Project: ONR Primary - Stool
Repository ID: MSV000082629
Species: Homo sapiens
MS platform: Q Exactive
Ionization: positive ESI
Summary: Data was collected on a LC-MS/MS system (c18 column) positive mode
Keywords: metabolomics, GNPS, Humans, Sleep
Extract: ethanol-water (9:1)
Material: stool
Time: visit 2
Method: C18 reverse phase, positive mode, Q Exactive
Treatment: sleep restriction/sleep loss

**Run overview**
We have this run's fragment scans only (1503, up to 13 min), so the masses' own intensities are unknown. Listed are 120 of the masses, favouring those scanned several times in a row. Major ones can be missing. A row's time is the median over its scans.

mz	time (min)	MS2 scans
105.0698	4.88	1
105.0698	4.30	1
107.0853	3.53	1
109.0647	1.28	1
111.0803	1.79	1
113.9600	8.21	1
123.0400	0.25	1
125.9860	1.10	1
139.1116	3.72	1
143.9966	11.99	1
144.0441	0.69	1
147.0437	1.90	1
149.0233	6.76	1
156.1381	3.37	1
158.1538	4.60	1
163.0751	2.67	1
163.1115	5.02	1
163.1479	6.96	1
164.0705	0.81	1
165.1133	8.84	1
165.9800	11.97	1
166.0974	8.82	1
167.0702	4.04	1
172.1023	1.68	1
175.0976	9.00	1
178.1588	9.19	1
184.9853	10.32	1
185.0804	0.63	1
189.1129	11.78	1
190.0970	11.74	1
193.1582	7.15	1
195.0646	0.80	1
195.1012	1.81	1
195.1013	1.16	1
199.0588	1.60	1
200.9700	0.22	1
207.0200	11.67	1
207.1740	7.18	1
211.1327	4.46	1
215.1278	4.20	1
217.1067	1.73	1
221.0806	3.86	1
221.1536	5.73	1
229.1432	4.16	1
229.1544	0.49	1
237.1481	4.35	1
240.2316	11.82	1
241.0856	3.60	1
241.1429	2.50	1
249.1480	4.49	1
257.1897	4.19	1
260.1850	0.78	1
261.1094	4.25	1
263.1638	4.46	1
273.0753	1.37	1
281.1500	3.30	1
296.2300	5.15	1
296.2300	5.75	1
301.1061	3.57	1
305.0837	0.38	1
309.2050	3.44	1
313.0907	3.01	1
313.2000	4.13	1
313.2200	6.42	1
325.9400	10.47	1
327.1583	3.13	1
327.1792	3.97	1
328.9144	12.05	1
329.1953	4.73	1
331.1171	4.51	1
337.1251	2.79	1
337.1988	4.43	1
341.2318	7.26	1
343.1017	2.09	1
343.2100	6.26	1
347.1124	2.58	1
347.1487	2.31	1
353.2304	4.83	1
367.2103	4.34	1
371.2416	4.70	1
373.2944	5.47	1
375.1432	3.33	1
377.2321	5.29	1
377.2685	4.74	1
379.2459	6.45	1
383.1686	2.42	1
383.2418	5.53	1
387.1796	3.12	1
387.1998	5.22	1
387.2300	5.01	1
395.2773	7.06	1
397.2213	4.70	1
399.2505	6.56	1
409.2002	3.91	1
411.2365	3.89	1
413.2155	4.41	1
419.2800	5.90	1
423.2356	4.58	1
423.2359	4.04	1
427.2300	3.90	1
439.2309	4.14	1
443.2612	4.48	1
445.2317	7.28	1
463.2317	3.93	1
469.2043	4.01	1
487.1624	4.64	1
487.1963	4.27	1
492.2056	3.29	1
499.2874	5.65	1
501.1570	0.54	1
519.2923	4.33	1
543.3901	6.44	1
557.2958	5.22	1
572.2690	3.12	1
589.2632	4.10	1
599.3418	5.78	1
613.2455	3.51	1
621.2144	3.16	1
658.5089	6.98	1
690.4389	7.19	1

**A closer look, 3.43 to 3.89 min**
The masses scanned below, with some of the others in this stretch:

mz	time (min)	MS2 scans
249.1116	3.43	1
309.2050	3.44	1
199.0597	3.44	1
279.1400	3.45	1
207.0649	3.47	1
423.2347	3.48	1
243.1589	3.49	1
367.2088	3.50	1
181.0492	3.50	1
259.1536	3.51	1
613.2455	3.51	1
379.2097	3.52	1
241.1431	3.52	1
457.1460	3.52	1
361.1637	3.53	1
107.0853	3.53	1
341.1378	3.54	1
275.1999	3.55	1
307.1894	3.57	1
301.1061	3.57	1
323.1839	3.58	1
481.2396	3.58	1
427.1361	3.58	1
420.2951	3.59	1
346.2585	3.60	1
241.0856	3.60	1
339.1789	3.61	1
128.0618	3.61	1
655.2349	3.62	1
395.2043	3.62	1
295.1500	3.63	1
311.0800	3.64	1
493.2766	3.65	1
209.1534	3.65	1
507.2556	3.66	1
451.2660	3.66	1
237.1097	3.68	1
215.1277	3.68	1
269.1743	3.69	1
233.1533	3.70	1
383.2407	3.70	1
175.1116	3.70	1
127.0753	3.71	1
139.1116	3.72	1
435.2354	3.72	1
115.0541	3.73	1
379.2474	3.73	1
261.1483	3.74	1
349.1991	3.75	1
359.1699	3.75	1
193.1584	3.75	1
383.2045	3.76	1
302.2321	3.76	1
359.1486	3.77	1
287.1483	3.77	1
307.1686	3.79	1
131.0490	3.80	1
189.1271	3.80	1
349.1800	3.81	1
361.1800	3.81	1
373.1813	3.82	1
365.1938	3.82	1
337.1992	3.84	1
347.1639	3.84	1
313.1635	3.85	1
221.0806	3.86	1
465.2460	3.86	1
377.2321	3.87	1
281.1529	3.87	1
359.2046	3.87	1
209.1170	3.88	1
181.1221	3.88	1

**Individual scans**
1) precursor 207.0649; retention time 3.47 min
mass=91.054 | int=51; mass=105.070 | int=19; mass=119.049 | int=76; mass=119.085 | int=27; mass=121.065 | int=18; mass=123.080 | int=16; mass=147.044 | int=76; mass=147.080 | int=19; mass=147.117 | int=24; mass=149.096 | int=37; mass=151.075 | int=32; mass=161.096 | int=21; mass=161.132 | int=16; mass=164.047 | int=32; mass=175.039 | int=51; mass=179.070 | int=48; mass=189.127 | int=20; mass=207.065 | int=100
Ion formula C11H11O4+; adduct and structure open. Confidence 1.00.

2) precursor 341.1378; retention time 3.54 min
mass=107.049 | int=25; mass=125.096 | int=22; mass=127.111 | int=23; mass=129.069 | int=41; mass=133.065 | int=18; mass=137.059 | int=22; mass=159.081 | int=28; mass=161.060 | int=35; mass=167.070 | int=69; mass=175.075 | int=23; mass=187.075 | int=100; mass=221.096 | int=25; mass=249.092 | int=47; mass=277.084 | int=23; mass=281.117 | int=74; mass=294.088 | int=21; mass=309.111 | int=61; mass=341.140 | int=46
Peaks explained: 281.117 C18H17O3+, 187.075 C12H11O2+, 167.070 C9H11O3+. Ion formula C20H21O5+; adduct and structure open. Confidence 0.98.

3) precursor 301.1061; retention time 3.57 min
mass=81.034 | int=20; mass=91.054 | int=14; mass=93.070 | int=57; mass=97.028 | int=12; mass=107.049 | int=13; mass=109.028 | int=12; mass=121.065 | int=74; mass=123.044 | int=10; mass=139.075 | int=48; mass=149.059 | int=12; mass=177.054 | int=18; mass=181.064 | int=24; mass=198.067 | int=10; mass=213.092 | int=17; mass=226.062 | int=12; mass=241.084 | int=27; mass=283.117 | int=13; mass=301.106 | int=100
Ion formula C17H17O5+; adduct and structure open. Confidence 1.00.

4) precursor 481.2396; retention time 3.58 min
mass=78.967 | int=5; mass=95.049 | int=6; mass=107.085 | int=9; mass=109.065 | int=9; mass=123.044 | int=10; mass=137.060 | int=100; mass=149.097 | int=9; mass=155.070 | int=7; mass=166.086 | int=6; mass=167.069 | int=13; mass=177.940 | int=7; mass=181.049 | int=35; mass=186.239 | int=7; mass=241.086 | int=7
Small ions: 155.070 C8H11O3+, 123.044 C7H7O2+, 109.065 C7H9O+, 107.085 C8H11+.

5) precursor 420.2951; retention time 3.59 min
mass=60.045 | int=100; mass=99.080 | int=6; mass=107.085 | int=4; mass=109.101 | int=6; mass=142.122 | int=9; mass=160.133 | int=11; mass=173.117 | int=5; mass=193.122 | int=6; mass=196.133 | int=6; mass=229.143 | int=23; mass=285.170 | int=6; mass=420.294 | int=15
Fragment formulas: 229.143 C12H21O4+, 196.133 C11H18NO2+, 193.122 C12H17O2+, 160.133 C8H18NO2+, 142.122 C8H16NO+, 60.045 C2H6NO+. Level 4: C21H41NO7 | [M+H]+.

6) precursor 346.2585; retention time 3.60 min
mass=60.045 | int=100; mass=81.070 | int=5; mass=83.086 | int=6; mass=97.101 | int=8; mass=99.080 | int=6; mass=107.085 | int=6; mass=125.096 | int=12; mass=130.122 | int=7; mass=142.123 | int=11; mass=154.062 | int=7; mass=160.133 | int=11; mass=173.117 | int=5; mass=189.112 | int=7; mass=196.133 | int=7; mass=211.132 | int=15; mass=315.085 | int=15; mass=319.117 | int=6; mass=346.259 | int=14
Tentative composition C18H36NO5+. A better scan would help confirm this. Confidence 0.88.

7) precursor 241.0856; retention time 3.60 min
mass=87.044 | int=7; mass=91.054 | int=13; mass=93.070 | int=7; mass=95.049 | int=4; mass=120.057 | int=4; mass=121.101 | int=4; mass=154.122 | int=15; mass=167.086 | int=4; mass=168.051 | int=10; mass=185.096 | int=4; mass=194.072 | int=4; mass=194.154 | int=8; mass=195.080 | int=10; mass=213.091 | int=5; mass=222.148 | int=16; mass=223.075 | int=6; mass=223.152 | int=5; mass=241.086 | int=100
Precursor loses H2O to 223.075, CO to 213.091, CH2O2 to 195.080, C2H2O3 to 167.086. Tentative composition C15H13O3+. Confidence 0.78.

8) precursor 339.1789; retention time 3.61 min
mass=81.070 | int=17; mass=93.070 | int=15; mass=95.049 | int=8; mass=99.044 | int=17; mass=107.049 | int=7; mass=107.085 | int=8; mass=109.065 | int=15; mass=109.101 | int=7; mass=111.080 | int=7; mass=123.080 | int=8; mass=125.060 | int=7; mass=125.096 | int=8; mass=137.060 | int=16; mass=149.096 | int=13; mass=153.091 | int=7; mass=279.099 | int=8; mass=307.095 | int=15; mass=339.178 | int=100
Small ions: 137.060 C8H9O2+, 109.065 C7H9O+, 99.044 C5H7O2+, 93.070 C7H9+, 81.070 C6H9+. Tentative formulas, best first: C18H27O6+ 0.84.

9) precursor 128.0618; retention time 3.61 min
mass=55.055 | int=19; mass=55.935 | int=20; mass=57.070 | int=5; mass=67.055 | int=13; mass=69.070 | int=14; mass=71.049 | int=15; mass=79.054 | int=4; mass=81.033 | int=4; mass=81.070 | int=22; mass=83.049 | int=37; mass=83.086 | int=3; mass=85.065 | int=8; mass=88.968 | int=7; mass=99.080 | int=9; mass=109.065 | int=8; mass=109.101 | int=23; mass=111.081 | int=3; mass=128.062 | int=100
Small ions: 67.055 C5H7+.

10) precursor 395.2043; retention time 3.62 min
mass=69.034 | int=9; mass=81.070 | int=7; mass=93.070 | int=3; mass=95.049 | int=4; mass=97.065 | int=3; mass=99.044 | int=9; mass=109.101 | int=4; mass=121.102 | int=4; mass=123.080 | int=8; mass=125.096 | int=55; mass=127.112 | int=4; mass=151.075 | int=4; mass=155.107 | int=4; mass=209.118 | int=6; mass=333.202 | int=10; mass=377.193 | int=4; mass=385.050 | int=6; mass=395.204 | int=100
Small ions: 125.096 C8H13O+, 123.080 C8H11O+, 99.044 C5H7O2+, 81.070 C6H9+, 69.034 C4H5O+. Tentative formulas, best first: C19H32NaO7+ 0.09. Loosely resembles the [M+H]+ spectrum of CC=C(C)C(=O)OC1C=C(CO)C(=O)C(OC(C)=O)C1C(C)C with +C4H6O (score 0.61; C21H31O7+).

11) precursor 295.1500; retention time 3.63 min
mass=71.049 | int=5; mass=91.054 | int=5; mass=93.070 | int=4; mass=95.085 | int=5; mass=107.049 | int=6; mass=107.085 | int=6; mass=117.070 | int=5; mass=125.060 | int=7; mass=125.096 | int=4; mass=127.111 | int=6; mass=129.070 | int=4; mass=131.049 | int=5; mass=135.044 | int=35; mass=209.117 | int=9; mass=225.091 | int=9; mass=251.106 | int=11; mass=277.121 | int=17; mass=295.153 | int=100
Small ions: 127.111 C8H15O+, 125.060 C7H9O2+, 117.070 C9H9+, 107.085 C8H11+, 71.049 C4H7O+.

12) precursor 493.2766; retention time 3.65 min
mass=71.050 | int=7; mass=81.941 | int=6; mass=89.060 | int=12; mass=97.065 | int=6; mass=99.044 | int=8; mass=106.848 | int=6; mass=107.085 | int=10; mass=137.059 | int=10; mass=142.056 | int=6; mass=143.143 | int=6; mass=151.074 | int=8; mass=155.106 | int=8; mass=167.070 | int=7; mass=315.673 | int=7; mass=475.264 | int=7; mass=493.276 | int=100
Fragments: 137.059 C8H9O2+, 107.085 C8H11+, 99.044 C5H7O2+, 89.060 C4H9O2+. Tentative composition C25H42NaO8+. Confidence 0.70.

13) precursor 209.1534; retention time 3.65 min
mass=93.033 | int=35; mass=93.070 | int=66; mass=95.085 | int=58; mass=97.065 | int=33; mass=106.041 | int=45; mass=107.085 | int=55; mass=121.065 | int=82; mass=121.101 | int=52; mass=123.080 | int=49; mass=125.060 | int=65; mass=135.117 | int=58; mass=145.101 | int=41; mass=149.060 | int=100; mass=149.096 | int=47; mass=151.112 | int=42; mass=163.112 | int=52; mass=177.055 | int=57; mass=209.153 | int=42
Precursor loses C2H6O to 163.112. Likely formula C13H20O2 ([M+H]+, ion C13H21O2+). Confidence 0.89.

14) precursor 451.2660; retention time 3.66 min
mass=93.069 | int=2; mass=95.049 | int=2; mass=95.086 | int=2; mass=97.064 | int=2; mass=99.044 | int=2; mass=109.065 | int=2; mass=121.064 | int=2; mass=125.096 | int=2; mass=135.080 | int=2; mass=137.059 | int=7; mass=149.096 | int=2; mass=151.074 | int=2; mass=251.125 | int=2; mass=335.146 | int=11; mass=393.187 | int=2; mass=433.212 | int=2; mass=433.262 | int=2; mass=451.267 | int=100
Small ions: 135.080 C9H11O+, 125.096 C8H13O+, 121.064 C8H9O+, 99.044 C5H7O2+, 93.069 C7H9+. Tentative formulas, best first: C23H40NaO7+ 0.21.

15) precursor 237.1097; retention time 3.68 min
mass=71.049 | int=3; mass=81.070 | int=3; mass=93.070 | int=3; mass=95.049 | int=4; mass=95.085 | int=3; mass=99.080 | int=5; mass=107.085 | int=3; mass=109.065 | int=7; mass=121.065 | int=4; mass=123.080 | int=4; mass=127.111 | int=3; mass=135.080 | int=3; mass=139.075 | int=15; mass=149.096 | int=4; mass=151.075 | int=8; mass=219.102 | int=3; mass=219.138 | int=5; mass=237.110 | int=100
Likely formula C11H18O4 ([M+Na]+, ion C11H18NaO4+). A better scan would help confirm this. Confidence 0.71.

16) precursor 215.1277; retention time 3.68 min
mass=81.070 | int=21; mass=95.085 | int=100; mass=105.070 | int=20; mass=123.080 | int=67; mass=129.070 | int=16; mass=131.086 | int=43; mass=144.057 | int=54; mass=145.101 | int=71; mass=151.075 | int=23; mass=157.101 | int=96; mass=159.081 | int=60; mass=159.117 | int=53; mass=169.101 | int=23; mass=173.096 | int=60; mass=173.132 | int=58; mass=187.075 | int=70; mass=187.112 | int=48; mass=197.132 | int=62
Appears at about the same time as scan 15, and the two masses fit one molecule, C11H18O4, as [M+Na]+ there and [M+H]+ here. So this ion is probably C11H19O4+.

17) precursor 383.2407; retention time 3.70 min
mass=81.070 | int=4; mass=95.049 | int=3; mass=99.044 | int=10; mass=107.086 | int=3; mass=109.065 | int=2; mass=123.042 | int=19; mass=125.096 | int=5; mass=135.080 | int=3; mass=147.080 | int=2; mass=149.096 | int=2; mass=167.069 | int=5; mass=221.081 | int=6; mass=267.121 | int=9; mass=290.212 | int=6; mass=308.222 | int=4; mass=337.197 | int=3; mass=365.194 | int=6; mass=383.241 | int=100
Small ions: 125.096 C8H13O+, 107.086 C8H11+, 99.044 C5H7O2+, 95.049 C6H7O+, 81.070 C6H9+.

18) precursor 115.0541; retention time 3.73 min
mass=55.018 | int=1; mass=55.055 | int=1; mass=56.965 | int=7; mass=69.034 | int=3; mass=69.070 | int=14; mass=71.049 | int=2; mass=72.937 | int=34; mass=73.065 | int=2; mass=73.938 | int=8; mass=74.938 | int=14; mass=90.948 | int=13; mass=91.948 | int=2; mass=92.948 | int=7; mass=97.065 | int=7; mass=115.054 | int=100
Tentative composition C9H7+. Another ion of the same compound would help confirm this.

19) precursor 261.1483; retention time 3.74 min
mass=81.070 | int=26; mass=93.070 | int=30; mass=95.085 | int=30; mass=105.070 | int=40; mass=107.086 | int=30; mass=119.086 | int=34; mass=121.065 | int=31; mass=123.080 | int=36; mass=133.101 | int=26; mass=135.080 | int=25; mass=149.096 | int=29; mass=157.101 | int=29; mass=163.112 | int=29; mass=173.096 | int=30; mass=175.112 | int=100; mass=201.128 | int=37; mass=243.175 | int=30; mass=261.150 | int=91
Assigned ions: 201.128 C14H17O+, 175.112 C12H15O+, 123.080 C8H11O+, 121.065 C8H9O+, 119.086 C9H11+, 105.070 C8H9+. Ion formula C16H21O3+; adduct and structure open. Confidence 0.99.

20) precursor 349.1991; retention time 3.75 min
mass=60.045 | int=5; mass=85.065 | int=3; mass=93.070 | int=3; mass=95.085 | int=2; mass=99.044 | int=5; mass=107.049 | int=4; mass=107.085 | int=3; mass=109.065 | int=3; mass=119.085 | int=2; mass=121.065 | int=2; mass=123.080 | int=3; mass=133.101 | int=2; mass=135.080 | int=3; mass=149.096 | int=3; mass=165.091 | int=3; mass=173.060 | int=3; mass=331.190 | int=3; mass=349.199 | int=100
Precursor loses H2O to 331.190. Tentative composition C20H29O5+. A better scan would help confirm this. Confidence 0.83.

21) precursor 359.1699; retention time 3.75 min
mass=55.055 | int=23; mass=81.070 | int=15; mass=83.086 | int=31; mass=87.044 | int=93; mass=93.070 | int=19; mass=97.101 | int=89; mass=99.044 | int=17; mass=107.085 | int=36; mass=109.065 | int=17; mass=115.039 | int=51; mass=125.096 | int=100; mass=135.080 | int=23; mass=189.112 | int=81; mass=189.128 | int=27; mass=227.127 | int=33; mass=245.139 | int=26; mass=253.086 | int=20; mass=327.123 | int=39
Peaks explained: 189.112 C9H17O4+, 125.096 C8H13O+, 115.039 C5H7O3+, 107.085 C8H11+, 97.101 C7H13+, 87.044 C4H7O2+. Tentative composition C17H27O8+.

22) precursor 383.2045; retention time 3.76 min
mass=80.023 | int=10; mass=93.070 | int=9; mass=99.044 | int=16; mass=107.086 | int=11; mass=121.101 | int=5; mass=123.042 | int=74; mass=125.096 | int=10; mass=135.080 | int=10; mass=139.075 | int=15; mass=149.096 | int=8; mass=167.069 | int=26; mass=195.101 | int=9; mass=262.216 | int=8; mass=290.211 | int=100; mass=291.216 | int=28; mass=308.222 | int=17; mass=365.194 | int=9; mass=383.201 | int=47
Small ions: 135.080 C9H11O+, 125.096 C8H13O+, 107.086 C8H11+, 99.044 C5H7O2+, 93.070 C7H9+. Tentative formulas, best first: C19H28N4NaO3+ 0.10.

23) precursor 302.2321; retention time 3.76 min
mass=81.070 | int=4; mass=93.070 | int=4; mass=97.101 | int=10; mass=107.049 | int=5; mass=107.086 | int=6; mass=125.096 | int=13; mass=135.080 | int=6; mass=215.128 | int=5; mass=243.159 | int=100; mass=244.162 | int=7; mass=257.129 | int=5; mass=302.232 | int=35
Precursor loses C3H9N to 243.159. [M]+ of C16H32NO4, probably 2-(9-ethoxy-9-oxononanoyl)oxyethyl-trimethylazanium, CCOC(=O)CCCCCCCC(=O)OCC[N+](C)(C)C. Confidence 0.72.
Possible structures for C16H32NO4 [M]+ (probability):
- 2-(9-ethoxy-9-oxononanoyl)oxyethyl-trimethylazanium, CCOC(=O)CCCCCCCC(=O)OCC[N+](C)(C)C 72%
- something else 28%

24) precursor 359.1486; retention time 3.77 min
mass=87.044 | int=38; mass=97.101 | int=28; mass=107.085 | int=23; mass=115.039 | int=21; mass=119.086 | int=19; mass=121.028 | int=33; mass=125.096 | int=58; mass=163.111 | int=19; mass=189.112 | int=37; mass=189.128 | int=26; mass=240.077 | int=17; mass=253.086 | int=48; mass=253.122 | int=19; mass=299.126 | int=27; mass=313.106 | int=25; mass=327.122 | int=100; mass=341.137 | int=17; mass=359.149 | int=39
Fragment formulas: 327.122 C19H19O5+, 253.086 C16H13O3+, 125.096 C8H13O+, 87.044 C4H7O2+. Tentative composition C20H23O6+. Confidence 0.88.
Possible structures for C20H22O6 [M+H]+ (probability):
- pinoresinol, COc1cc(C2OCC3C(c4ccc(O)c(OC)c4)OCC23)ccc1O 8%
- Columbin, CC12CC(c3ccoc3)OC(=O)C1CCC1(C)C2C2C=CC1(O)C(=O)O2 5%
- something else 87%

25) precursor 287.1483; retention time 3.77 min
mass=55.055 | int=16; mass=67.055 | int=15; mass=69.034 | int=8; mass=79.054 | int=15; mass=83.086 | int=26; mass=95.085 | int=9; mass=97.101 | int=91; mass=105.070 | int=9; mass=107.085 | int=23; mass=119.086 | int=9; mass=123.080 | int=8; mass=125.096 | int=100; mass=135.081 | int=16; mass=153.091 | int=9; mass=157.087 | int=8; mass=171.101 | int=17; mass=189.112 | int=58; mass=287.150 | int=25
Precursor loses C6H10O5 to 125.096, C6H12O6 to 107.085. Likely formula C14H22O6 ([M+H]+, ion C14H23O6+). Confidence 0.82.

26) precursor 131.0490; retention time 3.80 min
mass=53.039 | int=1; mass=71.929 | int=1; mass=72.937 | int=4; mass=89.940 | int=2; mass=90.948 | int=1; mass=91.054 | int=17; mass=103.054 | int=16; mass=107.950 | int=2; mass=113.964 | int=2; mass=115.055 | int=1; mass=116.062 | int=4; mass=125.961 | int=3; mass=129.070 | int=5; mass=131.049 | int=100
Ion formula C9H7O+; adduct and structure open. Confidence 1.00. Likely class: Cinnamic acids and derivatives.

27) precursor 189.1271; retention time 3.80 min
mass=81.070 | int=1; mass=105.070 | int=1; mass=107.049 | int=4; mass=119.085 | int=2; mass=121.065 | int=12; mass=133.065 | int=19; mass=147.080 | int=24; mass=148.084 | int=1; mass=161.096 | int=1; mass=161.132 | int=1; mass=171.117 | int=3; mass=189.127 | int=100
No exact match. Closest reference: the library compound, Cc1ccc2c(c1)C1(C(C)C)CCC2(C)OO1 ([M+H-H2O]+ 215.1430), shifted by -26.0157 (-C2H2). Ion formula C13H17O+. The formula is firmer than the structure.

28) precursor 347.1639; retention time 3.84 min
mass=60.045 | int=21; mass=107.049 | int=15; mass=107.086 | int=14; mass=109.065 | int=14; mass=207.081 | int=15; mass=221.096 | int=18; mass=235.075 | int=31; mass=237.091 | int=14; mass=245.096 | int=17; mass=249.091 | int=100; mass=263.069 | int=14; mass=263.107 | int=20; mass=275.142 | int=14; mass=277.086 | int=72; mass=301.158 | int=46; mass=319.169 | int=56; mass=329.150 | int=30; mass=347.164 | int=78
Tentative composition C23H23O3+. Confidence 0.63.

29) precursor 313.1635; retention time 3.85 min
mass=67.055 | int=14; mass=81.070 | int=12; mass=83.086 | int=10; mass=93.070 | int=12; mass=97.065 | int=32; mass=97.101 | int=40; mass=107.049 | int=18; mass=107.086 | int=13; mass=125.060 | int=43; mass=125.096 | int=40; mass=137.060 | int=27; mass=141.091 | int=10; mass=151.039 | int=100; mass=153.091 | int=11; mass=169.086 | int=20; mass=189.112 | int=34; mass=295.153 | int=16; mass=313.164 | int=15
Ion formula C16H25O6+; adduct and structure open. Confidence 0.98.

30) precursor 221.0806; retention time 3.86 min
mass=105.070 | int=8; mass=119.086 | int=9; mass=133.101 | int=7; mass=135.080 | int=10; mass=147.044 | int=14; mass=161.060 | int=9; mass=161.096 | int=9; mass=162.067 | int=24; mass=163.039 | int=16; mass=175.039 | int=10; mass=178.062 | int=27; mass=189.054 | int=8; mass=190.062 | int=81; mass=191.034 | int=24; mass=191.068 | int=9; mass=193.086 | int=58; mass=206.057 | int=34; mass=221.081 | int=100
Level 2: 3,4,5-Trimethoxycinnamic acid | C12H14O5 | [M+H-H2O]+ | COc1cc(C=CC(=O)O)cc(OC)c1OC. Compound class: Cinnamic acids and derivatives.

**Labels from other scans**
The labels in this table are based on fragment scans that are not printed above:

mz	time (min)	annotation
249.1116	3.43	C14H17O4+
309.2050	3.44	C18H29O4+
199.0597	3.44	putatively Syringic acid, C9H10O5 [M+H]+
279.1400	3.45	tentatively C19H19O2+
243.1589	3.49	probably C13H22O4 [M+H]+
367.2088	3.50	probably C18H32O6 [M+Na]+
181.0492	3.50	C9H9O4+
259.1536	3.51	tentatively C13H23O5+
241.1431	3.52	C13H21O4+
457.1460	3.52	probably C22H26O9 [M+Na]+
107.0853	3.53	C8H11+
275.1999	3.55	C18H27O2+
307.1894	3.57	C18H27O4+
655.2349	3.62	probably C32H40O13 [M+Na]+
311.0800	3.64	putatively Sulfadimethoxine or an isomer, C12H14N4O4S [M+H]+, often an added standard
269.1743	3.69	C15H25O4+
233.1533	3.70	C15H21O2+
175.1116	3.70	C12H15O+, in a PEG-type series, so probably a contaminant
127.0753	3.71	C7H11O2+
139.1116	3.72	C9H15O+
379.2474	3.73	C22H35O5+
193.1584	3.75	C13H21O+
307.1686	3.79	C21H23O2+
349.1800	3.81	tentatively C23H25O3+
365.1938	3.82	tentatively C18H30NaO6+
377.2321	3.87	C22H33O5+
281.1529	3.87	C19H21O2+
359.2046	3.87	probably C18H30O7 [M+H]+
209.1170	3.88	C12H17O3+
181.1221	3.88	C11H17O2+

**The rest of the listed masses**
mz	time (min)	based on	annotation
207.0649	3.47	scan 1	C11H11O4+
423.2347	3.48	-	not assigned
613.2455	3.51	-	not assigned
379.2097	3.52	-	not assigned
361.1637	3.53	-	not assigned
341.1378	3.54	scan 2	C20H21O5+
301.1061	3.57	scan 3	C17H17O5+
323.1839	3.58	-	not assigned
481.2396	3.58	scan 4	not assigned
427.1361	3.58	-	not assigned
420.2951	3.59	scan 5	probably C21H41NO7 [M+H]+
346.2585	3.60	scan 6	tentatively C18H36NO5+
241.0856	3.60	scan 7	tentatively C15H13O3+
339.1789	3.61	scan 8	not assigned
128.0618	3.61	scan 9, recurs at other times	not assigned (perhaps background, or a peak's tail)
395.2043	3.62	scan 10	not assigned
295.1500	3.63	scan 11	not assigned
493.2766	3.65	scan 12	tentatively C25H42NaO8+
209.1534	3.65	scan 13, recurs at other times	probably C13H20O2 [M+H]+ (perhaps background, or a peak's tail)
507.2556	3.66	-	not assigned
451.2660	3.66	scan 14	not assigned
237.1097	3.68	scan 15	probably C11H18O4 [M+Na]+
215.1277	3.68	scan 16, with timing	probably [M+H]+ of the molecule that gives 237.1097 (C11H18O4)
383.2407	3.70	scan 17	not assigned
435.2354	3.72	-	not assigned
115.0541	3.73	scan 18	tentatively C9H7+
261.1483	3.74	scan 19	C16H21O3+
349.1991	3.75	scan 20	tentatively C20H29O5+
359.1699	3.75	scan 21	tentatively C17H27O8+
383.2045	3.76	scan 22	not assigned
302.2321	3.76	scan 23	likely 2-(9-ethoxy-9-oxononanoyl)oxyethyl-trimethylazanium, C16H32NO4 [M]+
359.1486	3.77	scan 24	tentatively C20H23O6+
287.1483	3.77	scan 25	probably C14H22O6 [M+H]+
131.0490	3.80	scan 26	C9H7O+
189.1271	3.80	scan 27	C13H17O+
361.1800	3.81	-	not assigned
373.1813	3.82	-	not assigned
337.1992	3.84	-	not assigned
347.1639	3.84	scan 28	tentatively C23H23O3+
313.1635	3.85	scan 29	C16H25O6+
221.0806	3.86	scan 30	putatively 3,4,5-Trimethoxycinnamic acid, C12H14O5 [M+H-H2O]+
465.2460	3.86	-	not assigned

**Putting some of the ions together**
- At 3.68 min, 2 masses probably come from one molecule, C11H18O4: 237.1097 [M+Na]+ and 215.1277 [M+H]+.